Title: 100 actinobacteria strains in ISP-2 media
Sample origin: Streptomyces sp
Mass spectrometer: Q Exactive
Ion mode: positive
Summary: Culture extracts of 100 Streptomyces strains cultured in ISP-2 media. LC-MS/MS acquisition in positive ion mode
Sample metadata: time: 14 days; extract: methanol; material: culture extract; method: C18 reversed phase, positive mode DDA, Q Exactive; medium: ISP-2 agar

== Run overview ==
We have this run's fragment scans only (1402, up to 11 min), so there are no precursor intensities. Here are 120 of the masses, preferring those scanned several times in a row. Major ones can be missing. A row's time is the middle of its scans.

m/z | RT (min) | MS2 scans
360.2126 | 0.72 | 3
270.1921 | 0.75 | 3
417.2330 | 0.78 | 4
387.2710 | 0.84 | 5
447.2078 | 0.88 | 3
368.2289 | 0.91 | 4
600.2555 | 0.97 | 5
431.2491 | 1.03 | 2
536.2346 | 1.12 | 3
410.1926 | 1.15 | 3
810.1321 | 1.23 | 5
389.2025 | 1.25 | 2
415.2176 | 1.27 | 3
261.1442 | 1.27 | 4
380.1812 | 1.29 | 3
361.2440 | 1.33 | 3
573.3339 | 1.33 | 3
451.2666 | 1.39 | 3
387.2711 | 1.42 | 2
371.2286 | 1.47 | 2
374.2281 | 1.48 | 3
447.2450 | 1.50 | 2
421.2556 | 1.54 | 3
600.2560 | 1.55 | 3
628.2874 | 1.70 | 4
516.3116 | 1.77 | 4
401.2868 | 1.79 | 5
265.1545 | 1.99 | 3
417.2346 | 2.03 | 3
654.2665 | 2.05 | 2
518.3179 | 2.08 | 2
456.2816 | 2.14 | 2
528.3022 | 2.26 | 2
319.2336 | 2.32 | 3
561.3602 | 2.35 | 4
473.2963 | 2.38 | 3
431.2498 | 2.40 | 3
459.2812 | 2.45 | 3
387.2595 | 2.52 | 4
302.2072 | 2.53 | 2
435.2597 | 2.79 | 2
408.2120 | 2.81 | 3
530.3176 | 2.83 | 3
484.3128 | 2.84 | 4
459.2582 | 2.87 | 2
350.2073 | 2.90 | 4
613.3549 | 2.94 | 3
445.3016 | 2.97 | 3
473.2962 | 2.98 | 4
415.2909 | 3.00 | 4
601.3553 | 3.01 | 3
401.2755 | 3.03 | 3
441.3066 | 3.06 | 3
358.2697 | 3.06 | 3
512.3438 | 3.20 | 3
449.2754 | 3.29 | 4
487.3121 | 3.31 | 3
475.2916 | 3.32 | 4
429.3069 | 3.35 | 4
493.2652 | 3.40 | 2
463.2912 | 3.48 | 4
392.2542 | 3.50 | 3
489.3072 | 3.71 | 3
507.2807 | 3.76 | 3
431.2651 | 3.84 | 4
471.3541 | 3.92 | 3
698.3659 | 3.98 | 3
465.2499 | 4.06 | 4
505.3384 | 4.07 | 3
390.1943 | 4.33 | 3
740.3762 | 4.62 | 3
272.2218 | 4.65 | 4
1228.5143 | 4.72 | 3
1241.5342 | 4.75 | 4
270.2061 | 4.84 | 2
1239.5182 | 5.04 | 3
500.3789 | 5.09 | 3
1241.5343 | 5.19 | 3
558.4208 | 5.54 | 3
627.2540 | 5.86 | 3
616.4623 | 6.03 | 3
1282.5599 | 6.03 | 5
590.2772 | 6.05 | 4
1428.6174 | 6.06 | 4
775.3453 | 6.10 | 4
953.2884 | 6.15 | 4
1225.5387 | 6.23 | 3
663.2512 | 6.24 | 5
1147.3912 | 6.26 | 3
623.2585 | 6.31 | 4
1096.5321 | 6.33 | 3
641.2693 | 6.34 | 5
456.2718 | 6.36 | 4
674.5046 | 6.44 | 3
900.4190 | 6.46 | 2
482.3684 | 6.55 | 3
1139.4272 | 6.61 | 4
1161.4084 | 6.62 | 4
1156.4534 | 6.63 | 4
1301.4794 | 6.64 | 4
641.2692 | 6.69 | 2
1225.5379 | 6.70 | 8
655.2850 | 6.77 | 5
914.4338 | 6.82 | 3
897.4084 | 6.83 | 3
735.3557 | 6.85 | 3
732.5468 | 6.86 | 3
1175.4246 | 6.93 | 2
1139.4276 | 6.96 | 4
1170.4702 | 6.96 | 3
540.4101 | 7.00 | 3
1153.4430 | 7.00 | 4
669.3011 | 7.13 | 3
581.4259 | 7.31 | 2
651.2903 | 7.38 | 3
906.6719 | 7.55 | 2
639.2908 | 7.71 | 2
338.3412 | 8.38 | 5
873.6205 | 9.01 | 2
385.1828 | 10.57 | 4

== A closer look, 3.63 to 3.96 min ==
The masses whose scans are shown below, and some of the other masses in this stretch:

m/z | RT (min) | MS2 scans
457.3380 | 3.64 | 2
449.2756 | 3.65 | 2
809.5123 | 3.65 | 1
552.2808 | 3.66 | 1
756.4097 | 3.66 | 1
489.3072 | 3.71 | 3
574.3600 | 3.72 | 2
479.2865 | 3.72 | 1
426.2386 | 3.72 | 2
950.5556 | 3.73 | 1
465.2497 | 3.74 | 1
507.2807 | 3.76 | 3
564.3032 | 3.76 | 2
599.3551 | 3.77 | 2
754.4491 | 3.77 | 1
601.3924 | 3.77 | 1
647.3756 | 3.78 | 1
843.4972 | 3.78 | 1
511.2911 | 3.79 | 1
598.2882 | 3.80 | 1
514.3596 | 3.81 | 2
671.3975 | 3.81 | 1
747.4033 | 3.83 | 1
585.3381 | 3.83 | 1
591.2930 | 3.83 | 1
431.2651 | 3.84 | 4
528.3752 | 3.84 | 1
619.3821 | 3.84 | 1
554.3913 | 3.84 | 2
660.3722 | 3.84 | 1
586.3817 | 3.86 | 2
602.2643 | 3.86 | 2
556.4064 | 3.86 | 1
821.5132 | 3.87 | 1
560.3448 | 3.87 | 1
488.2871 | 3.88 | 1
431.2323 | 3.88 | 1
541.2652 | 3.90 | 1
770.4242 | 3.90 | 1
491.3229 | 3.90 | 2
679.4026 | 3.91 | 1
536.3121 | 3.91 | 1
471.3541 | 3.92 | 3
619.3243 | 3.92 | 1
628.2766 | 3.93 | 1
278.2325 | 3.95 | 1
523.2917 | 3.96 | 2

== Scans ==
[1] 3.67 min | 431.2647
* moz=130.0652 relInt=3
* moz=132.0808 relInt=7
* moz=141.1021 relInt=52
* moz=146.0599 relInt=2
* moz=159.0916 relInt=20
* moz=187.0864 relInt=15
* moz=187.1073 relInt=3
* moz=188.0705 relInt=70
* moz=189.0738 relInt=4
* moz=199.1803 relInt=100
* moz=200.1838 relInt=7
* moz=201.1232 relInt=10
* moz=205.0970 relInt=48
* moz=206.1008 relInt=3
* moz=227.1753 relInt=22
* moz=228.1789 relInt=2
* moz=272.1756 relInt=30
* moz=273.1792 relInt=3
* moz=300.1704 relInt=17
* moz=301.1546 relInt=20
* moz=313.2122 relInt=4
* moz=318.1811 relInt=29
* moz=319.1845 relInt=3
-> Tentatively CC(C)CC(N)C(=O)NC(CC(C)C)C(=O)NC(Cc1c[nH]c2ccccc12)C(=O)O or a related isomer (C23H34N4O4, [M+H]+). (p = 0.52).
Assigned peaks:
- 132.0808 = C9H10N+
- 141.1021 = C7H13N2O+
- 159.0916 = C10H11N2+
- 187.0864 = C11H11N2O+
- 188.0705 = C11H10NO2+
- 199.1803 = C11H23N2O+
- 201.1232 = C9H17N2O3+
- 205.0970 = C11H13N2O2+
- 227.1753 = C12H23N2O2+
- 272.1756 = C16H22N3O+
- 300.1704 = C17H22N3O2+
- 301.1546 = C17H21N2O3+
- 313.2122 = C16H29N2O4+
- 318.1811 = C17H24N3O3+

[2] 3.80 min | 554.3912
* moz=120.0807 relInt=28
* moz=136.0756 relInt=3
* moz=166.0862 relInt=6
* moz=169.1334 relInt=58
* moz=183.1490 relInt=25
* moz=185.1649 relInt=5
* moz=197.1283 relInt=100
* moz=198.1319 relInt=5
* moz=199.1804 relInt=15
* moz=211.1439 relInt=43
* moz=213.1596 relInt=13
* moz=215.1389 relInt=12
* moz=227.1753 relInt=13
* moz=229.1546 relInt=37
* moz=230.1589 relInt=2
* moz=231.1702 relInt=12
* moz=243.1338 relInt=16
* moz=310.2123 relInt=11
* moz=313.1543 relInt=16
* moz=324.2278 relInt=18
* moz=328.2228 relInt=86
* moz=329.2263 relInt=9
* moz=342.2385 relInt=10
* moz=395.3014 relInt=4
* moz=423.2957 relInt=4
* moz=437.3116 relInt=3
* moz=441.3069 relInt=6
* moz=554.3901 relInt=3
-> Ion C28H52N5O6+, likely [M+H]+ of C28H51N5O6; structure open. (p = 0.98). Likely class: Polypeptides.
Assigned peaks:
- 120.0807 = C8H10N+
- 166.0862 = C9H12NO2+
- 169.1334 = C9H17N2O+
- 183.1490 = C10H19N2O+
- 185.1649 = C10H21N2O+
- 197.1283 = C10H17N2O2+
- 199.1804 = C11H23N2O+
- 211.1439 = C11H19N2O2+
- 213.1596 = C11H21N2O2+
- 215.1389 = C10H19N2O3+
- 227.1753 = C12H23N2O2+
- 229.1546 = C11H21N2O3+
- 231.1702 = C11H23N2O3+
- 243.1338 = C11H19N2O4+
- 310.2123 = C16H28N3O3+
- 324.2278 = C17H30N3O3+
- 328.2228 = C16H30N3O4+
- 342.2385 = C17H32N3O4+
- 423.2957 = C22H39N4O4+
- 441.3069 = C22H41N4O5+
- 554.3901 = C28H52N5O6+ precursor

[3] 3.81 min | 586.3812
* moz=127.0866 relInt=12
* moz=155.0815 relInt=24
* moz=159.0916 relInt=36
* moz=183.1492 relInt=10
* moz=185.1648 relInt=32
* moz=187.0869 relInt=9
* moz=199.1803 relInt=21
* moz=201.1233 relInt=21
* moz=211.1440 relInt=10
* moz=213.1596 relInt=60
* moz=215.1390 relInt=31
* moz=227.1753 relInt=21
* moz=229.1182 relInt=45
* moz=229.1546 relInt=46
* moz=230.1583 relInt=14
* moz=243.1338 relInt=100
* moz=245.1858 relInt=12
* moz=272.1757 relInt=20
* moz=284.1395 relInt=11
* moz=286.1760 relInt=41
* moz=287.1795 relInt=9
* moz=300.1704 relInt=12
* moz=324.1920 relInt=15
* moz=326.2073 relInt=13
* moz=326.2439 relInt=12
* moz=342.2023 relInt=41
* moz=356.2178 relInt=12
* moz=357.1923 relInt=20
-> Ion C28H52N5O8+, likely [M+H]+ of C28H51N5O8; structure open. (p = 0.95). Likely class: Carboxylic acids and derivatives.
Assigned peaks:
- 127.0866 = C6H11N2O+
- 155.0815 = C7H11N2O2+
- 159.0916 = C10H11N2+
- 183.1492 = C10H19N2O+
- 185.1648 = C10H21N2O+
- 187.0869 = C11H11N2O+
- 199.1803 = C11H23N2O+
- 201.1233 = C9H17N2O3+
- 211.1440 = C11H19N2O2+
- 213.1596 = C11H21N2O2+
- 215.1390 = C10H19N2O3+
- 227.1753 = C12H23N2O2+
- 229.1182 = C10H17N2O4+
- 229.1546 = C11H21N2O3+
- 243.1338 = C11H19N2O4+
- 245.1858 = C12H25N2O3+
- 272.1757 = C16H22N3O+
- 284.1395 = C16H18N3O2+
- 286.1760 = C13H24N3O4+
- 300.1704 = C17H22N3O2+
- 324.1920 = C16H26N3O4+
- 326.2073 = C16H28N3O4+
- 326.2439 = C17H32N3O3+
- 342.2023 = C16H28N3O5+
- 356.2178 = C17H30N3O5+
- 357.1923 = C18H29O7+

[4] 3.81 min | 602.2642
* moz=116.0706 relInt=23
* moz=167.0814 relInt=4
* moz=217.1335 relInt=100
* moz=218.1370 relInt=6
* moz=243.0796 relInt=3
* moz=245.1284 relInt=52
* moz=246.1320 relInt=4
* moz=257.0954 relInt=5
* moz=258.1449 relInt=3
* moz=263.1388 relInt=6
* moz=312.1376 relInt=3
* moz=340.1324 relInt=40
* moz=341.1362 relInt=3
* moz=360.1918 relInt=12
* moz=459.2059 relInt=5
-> Ion C29H40N5O7S+, likely [M+H]+ of C29H39N5O7S; structure open. (p = 0.99).
Chance of each structure for C29H39N5O7S [M+H]+:
- CSCCC(NC(=O)C1CCC(=O)N1)C(=O)N1CCCC1C(=O)NC(Cc1ccccc1)C(=O)N1CCCC1C(=O)O (in silico): 22%
- not listed: 78%
Assigned peaks:
- 116.0706 = C5H10NO2+
- 217.1335 = C13H17N2O+
- 245.1284 = C14H17N2O2+
- 263.1388 = C14H19N2O3+
- 340.1324 = C15H22N3O4S+
- 459.2059 = C23H31N4O4S+

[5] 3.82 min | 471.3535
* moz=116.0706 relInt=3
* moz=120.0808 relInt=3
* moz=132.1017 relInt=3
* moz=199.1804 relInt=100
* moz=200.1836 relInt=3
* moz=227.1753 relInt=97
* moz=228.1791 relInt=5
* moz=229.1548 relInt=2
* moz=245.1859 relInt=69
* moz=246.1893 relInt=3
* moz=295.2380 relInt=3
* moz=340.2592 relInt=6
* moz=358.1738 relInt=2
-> Ion C24H47N4O5+, likely [M+H]+ of C24H46N4O5; structure open. (p = 0.76).
Assigned peaks:
- 199.1804 = C11H23N2O+
- 227.1753 = C12H23N2O2+
- 245.1859 = C12H25N2O3+
- 340.2592 = C18H34N3O3+

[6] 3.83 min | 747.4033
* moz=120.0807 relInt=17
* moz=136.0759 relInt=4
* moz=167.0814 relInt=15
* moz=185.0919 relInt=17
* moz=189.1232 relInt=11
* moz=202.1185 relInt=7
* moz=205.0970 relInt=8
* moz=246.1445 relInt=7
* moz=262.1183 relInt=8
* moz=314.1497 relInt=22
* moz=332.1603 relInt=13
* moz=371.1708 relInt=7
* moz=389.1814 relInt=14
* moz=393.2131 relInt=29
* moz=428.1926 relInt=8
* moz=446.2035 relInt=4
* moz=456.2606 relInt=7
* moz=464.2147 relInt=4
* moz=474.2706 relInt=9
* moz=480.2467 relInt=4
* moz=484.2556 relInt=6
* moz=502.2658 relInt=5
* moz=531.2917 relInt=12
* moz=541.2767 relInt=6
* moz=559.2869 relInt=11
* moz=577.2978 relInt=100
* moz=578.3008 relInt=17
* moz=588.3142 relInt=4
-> Ion C35H55N8O10+, likely [M+H]+ of C35H54N8O10; structure open. (p = 0.88). Likely class: Polypeptides.
Assigned peaks:
- 120.0807 = C8H10N+
- 136.0759 = C8H10NO+
- 167.0814 = C8H11N2O2+
- 185.0919 = C8H13N2O3+
- 189.1232 = C8H17N2O3+
- 202.1185 = C8H16N3O3+
- 205.0970 = C11H13N2O2+
- 246.1445 = C10H20N3O4+
- 262.1183 = C13H16N3O3+
- 314.1497 = C17H20N3O3+
- 464.2147 = C21H30N5O7+
- 559.2869 = C27H39N6O7+

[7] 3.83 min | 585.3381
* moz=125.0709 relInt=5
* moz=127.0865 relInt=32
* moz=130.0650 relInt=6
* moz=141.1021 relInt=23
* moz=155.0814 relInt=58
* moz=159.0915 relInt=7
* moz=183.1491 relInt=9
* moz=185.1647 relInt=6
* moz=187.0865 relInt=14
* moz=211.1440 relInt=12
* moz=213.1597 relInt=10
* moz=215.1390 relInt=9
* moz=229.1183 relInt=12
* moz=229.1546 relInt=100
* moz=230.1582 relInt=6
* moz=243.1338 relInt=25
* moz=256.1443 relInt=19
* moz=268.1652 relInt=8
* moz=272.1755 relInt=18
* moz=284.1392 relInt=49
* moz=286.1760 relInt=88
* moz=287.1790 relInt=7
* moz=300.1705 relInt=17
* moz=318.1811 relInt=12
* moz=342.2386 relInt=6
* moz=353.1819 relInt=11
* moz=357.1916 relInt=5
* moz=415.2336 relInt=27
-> Low-mass fragments fit 159.0915 C10H11N2+, 130.0650 C9H8N+.

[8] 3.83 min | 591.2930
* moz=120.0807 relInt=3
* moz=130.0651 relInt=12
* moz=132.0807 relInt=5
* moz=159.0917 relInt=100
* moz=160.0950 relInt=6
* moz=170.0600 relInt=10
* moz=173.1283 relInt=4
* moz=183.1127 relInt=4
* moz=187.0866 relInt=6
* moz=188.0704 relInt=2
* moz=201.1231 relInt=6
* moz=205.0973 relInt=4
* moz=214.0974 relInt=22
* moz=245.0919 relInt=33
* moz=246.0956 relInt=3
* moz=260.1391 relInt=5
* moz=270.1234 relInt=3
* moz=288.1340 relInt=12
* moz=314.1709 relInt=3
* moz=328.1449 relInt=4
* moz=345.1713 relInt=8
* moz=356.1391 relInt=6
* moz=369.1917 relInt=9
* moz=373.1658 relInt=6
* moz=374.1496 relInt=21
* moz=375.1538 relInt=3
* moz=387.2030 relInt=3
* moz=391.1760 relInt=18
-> Ion C31H39N6O6+, likely [M+H]+ of C31H38N6O6; structure open. (p = 0.82). Likely class: Polypeptides.
Assigned peaks:
- 130.0651 = C9H8N+
- 132.0807 = C9H10N+
- 159.0917 = C10H11N2+
- 170.0600 = C11H8NO+
- 183.1127 = C9H15N2O2+
- 187.0866 = C11H11N2O+
- 201.1231 = C9H17N2O3+
- 205.0973 = C11H13N2O2+
- 214.0974 = C12H12N3O+
- 245.0919 = C13H13N2O3+
- 260.1391 = C14H18N3O2+
- 288.1340 = C15H18N3O3+
- 356.1391 = C22H18N3O2+
- 369.1917 = C20H25N4O3+
- 374.1496 = C22H20N3O3+
- 391.1760 = C22H23N4O3+

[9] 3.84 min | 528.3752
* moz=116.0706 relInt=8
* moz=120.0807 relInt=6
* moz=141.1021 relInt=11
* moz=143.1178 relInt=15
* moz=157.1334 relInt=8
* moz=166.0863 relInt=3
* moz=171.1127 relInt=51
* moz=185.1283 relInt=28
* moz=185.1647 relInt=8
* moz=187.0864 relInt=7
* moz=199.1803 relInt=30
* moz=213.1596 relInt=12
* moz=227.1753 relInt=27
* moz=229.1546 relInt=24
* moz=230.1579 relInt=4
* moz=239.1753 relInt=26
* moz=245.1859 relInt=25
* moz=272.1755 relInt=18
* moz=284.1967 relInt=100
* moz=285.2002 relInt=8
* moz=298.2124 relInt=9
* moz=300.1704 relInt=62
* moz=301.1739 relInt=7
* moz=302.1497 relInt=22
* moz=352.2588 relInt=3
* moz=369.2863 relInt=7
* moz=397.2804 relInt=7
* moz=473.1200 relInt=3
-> Tentative composition C26H50N5O6+. (p = 0.50).
Assigned peaks:
- 116.0706 = C5H10NO2+
- 120.0807 = C8H10N+
- 141.1021 = C7H13N2O+
- 143.1178 = C7H15N2O+
- 157.1334 = C8H17N2O+
- 171.1127 = C8H15N2O2+
- 185.1283 = C9H17N2O2+
- 185.1647 = C10H21N2O+
- 187.0864 = C11H11N2O+
- 199.1803 = C11H23N2O+
- 213.1596 = C11H21N2O2+
- 227.1753 = C12H23N2O2+
- 229.1546 = C11H21N2O3+
- 239.1753 = C13H23N2O2+
- 245.1859 = C12H25N2O3+
- 272.1755 = C16H22N3O+
- 284.1967 = C14H26N3O3+
- 298.2124 = C15H28N3O3+
- 369.2863 = C19H37N4O3+
- 397.2804 = C20H37N4O4+

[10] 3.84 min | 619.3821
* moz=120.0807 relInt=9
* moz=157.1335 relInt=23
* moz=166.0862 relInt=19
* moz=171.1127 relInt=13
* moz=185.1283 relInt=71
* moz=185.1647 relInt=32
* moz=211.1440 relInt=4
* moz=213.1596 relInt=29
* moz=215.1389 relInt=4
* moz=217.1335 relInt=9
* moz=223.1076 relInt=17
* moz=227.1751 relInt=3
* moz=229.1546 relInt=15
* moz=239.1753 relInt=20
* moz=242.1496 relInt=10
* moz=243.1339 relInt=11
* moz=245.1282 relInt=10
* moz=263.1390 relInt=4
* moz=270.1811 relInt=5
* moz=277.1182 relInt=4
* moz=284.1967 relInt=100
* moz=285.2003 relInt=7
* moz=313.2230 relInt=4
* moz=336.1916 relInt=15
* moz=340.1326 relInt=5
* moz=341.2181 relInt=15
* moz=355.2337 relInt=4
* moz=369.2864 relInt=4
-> Low-mass fragments fit 120.0807 C8H10N+.

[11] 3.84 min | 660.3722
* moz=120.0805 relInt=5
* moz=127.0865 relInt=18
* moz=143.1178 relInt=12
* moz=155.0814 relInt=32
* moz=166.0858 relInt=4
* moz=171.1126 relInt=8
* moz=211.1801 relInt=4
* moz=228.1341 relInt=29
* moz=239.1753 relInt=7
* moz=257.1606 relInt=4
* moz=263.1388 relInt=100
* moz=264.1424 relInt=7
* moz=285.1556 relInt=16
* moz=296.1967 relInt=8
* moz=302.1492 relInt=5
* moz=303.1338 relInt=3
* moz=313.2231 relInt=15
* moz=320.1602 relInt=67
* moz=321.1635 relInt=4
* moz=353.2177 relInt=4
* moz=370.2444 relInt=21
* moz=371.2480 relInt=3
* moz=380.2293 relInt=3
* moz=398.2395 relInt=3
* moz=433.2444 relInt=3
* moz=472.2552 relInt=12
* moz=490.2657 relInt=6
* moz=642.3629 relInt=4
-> Tentative composition C32H50N7O8+. (p = 0.57).
Assigned peaks:
- 120.0805 = C8H10N+
- 127.0865 = C6H11N2O+
- 143.1178 = C7H15N2O+
- 155.0814 = C7H11N2O2+
- 171.1126 = C8H15N2O2+
- 211.1801 = C12H23N2O+
- 228.1341 = C10H18N3O3+
- 239.1753 = C13H23N2O2+
- 263.1388 = C14H19N2O3+
- 296.1967 = C15H26N3O3+
- 302.1492 = C16H20N3O3+
- 313.2231 = C15H29N4O3+
- 472.2552 = C24H34N5O5+
- 490.2657 = C24H36N5O6+

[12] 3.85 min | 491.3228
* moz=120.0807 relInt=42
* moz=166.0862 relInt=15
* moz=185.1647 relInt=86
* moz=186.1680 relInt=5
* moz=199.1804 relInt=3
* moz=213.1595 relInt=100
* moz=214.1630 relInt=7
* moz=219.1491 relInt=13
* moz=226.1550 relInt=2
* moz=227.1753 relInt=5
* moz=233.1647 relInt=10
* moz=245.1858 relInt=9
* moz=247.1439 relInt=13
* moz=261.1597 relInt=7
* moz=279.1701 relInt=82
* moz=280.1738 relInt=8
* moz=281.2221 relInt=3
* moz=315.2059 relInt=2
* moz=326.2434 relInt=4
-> Ion C26H43N4O5+, likely [M+H]+ of C26H42N4O5; structure open. (p = 0.91). Likely class: Polypeptides.
Assigned peaks:
- 120.0807 = C8H10N+
- 166.0862 = C9H12NO2+
- 185.1647 = C10H21N2O+
- 213.1595 = C11H21N2O2+
- 219.1491 = C13H19N2O+
- 227.1753 = C12H23N2O2+
- 233.1647 = C14H21N2O+
- 245.1858 = C12H25N2O3+
- 247.1439 = C14H19N2O2+
- 261.1597 = C15H21N2O2+
- 279.1701 = C15H23N2O3+
- 326.2434 = C17H32N3O3+

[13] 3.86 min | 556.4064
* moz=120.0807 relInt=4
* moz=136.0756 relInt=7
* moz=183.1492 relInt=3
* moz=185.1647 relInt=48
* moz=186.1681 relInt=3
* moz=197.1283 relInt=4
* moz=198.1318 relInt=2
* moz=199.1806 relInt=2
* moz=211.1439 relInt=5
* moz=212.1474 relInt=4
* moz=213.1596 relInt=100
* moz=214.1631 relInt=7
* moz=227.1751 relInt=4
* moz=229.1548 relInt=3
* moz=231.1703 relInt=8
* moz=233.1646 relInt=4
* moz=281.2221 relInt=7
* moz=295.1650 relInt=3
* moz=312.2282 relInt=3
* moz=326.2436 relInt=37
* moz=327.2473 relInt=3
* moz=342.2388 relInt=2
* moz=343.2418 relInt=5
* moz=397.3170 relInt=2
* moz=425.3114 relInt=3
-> Ion C28H54N5O6+, likely [M+H]+ of C28H53N5O6; structure open. (p = 0.93).
Assigned peaks:
- 120.0807 = C8H10N+
- 136.0756 = C8H10NO+
- 185.1647 = C10H21N2O+
- 211.1439 = C11H19N2O2+
- 213.1596 = C11H21N2O2+
- 227.1751 = C12H23N2O2+
- 231.1703 = C11H23N2O3+
- 233.1646 = C14H21N2O+
- 281.2221 = C16H29N2O2+
- 326.2436 = C17H32N3O3+

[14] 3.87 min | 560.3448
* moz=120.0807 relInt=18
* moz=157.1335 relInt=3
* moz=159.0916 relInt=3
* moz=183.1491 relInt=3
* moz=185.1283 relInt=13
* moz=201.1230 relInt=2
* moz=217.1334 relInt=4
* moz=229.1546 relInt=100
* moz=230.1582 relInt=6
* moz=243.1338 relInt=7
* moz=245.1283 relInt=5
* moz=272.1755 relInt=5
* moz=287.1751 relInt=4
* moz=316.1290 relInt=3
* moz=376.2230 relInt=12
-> Ion C29H46N5O6+, likely [M+H]+ of C29H45N5O6; structure open. (p = 0.99). Likely class: Polypeptides.
Assigned peaks:
- 120.0807 = C8H10N+
- 185.1283 = C9H17N2O2+
- 229.1546 = C11H21N2O3+
- 243.1338 = C11H19N2O4+
- 245.1283 = C14H17N2O2+
- 272.1755 = C16H22N3O+
- 376.2230 = C20H30N3O4+

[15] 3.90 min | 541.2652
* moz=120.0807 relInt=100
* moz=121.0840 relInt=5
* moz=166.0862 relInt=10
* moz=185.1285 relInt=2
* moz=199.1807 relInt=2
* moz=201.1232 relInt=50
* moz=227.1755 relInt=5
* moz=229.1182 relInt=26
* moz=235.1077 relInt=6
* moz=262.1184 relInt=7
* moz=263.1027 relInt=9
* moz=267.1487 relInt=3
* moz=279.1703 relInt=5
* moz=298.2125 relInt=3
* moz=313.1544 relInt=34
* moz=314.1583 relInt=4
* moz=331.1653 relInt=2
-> Ion C28H37N4O7+, likely [M+H]+ of C28H36N4O7; structure open. (p = 0.96). Likely class: Polypeptides.
Chance of each structure for C28H36N4O7 [M+H]+:
- CC(C)CC(N)C(=O)NC(CC(=O)O)C(=O)NC(Cc1ccccc1)C(=O)NC(Cc1ccccc1)C(=O)O (in silico): 16%
- not listed: 84%
Assigned peaks:
- 120.0807 = C8H10N+
- 166.0862 = C9H12NO2+
- 201.1232 = C9H17N2O3+
- 227.1755 = C12H23N2O2+
- 229.1182 = C10H17N2O4+
- 235.1077 = C12H15N2O3+
- 262.1184 = C13H16N3O3+
- 263.1027 = C13H15N2O4+
- 279.1703 = C15H23N2O3+
- 313.1544 = C18H21N2O3+

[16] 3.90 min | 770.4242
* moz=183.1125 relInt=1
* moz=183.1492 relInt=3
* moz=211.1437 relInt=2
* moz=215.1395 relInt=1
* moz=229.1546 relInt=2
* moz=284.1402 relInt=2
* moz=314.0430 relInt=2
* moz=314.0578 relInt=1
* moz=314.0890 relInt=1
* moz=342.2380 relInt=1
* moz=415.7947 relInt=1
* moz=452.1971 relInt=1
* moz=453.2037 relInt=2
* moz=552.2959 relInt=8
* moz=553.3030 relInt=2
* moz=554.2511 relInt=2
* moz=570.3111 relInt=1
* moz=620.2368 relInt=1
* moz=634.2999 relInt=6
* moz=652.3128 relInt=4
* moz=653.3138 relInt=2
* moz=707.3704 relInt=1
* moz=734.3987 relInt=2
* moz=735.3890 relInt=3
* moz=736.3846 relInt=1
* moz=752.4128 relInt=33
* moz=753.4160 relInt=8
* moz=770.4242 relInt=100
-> Tentative composition C44H61NNaO9+. (p = 0.51).
Assigned peaks:
- 284.1402 = C19H19NNa+
- 314.0430 = C17H9NNaO4+
- 554.2511 = C32H37NNaO6+
- 752.4128 = C44H59NNaO8+ loss of H2O
- 770.4242 = C44H61NNaO9+ precursor

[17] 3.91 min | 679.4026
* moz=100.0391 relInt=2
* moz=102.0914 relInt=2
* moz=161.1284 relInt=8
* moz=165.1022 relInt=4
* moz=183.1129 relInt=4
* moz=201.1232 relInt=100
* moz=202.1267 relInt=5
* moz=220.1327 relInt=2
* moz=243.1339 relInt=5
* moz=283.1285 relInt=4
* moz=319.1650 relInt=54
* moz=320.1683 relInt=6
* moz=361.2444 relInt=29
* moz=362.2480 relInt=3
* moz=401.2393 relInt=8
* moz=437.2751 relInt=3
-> Ion C33H55N6O9+, likely [M+H]+ of C33H54N6O9; structure open. (p = 0.95). Likely class: Benzene and substituted derivatives.
Chance of each structure for C33H54N6O9 [M+H]+:
- CC(=O)N(O)CCCCCNC(=O)CCC(=O)N(O)CCCCCNC(=O)CCC(=O)N(O)CCCCCNC(=O)Cc1ccccc1: 23%
- CC(=O)NCCCCCN(O)C(=O)CCC(=O)NCCCCCN(O)C(=O)CCC(=O)NCCCCCN(O)C(=O)Cc1ccccc1 (in silico): 3%
- not listed: 74%
Assigned peaks:
- 161.1284 = C7H17N2O2+
- 183.1129 = C9H15N2O2+
- 201.1232 = C9H17N2O3+
- 243.1339 = C11H19N2O4+
- 361.2444 = C16H33N4O5+
- 401.2393 = C18H33N4O6+

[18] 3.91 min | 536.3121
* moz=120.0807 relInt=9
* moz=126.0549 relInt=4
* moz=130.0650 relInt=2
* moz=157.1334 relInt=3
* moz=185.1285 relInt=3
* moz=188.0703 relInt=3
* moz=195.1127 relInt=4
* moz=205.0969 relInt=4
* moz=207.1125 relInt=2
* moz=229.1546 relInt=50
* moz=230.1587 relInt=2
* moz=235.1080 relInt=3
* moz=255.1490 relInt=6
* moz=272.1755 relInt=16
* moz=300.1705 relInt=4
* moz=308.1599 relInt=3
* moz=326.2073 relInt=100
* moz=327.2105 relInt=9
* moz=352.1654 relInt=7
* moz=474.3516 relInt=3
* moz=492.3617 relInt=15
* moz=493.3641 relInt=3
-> Tentative composition C31H42N3O5+. (p = 0.54).
Assigned peaks:
- 120.0807 = C8H10N+
- 195.1127 = C10H15N2O2+
- 205.0969 = C11H13N2O2+
- 229.1546 = C11H21N2O3+
- 255.1490 = C16H19N2O+
- 272.1755 = C16H22N3O+
- 300.1705 = C17H22N3O2+
- 326.2073 = C16H28N3O4+
- 352.1654 = C20H22N3O3+

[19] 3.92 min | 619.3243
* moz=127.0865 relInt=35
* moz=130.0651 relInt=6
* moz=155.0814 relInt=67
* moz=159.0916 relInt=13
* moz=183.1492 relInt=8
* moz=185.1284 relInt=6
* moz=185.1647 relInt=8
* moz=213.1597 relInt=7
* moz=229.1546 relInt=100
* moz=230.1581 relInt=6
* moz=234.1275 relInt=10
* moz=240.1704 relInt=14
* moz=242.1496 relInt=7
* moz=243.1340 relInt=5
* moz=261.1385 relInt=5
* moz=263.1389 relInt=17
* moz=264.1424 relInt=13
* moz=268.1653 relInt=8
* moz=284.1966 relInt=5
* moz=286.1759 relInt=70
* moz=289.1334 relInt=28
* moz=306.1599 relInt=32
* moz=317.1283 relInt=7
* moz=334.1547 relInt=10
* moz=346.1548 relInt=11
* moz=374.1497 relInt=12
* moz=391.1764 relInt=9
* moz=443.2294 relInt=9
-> Ion C33H43N6O6+, likely [M+H]+ of C33H42N6O6; structure open. (p = 0.96). Likely class: Polypeptides.
Assigned peaks:
- 127.0865 = C6H11N2O+
- 130.0651 = C9H8N+
- 155.0814 = C7H11N2O2+
- 159.0916 = C10H11N2+
- 183.1492 = C10H19N2O+
- 185.1284 = C9H17N2O2+
- 185.1647 = C10H21N2O+
- 213.1597 = C11H21N2O2+
- 229.1546 = C11H21N2O3+
- 234.1275 = C17H16N+
- 240.1704 = C12H22N3O2+
- 242.1496 = C11H20N3O3+
- 261.1385 = C18H17N2+
- 263.1389 = C14H19N2O3+
- 268.1653 = C13H22N3O3+
- 284.1966 = C14H26N3O3+
- 286.1759 = C13H24N3O4+
- 289.1334 = C19H17N2O+
- 306.1599 = C19H20N3O+
- 317.1283 = C20H17N2O2+
- 334.1547 = C20H20N3O2+
- 346.1548 = C21H20N3O2+
- 374.1497 = C22H20N3O3+
- 391.1764 = C22H23N4O3+
- 443.2294 = C23H31N4O5+

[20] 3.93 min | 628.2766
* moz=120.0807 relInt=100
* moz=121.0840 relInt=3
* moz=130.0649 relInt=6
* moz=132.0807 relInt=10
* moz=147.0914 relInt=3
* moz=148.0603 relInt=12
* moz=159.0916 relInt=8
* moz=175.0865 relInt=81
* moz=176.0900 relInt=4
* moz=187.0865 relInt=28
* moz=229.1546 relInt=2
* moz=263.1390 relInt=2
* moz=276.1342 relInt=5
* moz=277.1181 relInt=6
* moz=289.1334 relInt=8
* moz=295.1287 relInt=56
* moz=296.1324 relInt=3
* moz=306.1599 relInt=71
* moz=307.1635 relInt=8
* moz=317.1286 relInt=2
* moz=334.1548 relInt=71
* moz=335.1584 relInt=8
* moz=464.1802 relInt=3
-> Ion C34H38N5O7+, likely [M+H]+ of C34H37N5O7; structure open. (p = 1.00). Likely class: Polypeptides.
Chance of each structure for C34H37N5O7 [M+H]+:
- NC(Cc1ccccc1)C(=O)NC(Cc1c[nH]c2ccccc12)C(=O)NC(Cc1ccccc1)C(=O)NC(CCC(=O)O)C(=O)O (in silico): 19%
- not listed: 81%
Assigned peaks:
- 120.0807 = C8H10N+
- 130.0649 = C9H8N+
- 132.0807 = C9H10N+
- 148.0603 = C5H10NO4+
- 159.0916 = C10H11N2+
- 175.0865 = C10H11N2O+
- 187.0865 = C11H11N2O+
- 276.1342 = C14H18N3O3+
- 277.1181 = C14H17N2O4+
- 289.1334 = C19H17N2O+
- 295.1287 = C14H19N2O5+
- 306.1599 = C19H20N3O+
- 334.1548 = C20H20N3O2+

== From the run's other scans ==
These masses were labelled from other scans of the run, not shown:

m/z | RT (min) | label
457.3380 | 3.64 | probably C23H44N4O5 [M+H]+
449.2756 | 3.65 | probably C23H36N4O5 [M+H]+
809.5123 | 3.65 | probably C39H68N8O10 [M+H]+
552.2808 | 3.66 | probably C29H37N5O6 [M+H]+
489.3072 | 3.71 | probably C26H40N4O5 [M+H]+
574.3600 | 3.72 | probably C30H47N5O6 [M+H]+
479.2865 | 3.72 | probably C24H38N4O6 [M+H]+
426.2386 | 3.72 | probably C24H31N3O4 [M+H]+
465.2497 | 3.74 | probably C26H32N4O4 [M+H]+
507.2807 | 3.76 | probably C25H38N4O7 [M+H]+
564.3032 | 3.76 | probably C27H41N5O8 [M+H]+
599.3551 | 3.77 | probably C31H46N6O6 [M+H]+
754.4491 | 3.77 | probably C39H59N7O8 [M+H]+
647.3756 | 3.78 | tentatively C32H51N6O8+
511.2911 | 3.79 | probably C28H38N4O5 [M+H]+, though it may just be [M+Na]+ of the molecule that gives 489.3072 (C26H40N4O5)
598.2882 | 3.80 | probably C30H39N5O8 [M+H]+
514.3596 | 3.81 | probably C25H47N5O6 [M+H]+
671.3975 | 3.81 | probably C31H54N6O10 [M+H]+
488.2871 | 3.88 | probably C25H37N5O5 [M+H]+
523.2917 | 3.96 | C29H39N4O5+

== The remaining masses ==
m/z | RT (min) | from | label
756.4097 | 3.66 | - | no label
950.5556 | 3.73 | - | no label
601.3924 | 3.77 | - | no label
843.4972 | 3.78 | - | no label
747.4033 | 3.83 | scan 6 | probably C35H54N8O10 [M+H]+
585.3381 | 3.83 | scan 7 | no label
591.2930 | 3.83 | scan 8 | probably C31H38N6O6 [M+H]+
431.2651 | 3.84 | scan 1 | tentatively CC(C)CC(N)C(=O)NC(CC(C)C)C(=O)NC(Cc1c[nH]c2ccccc12)C(=O)O or an isomer, C23H34N4O4 [M+H]+
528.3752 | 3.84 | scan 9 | tentatively C26H50N5O6+
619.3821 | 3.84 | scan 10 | no label
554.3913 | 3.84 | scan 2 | probably C28H51N5O6 [M+H]+
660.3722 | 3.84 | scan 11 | tentatively C32H50N7O8+
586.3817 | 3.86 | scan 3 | probably C28H51N5O8 [M+H]+
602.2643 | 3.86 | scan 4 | probably C29H39N5O7S [M+H]+
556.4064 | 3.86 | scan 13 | probably C28H53N5O6 [M+H]+
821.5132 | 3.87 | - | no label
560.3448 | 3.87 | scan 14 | probably C29H45N5O6 [M+H]+
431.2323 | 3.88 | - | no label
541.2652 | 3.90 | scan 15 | probably C28H36N4O7 [M+H]+
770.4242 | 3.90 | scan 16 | tentatively C44H61NNaO9+
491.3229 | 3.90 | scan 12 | probably C26H42N4O5 [M+H]+
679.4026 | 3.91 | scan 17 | probably C33H54N6O9 [M+H]+
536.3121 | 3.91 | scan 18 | tentatively C31H42N3O5+
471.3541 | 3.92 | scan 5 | probably C24H46N4O5 [M+H]+
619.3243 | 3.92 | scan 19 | probably C33H42N6O6 [M+H]+
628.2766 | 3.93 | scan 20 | probably C34H37N5O7 [M+H]+
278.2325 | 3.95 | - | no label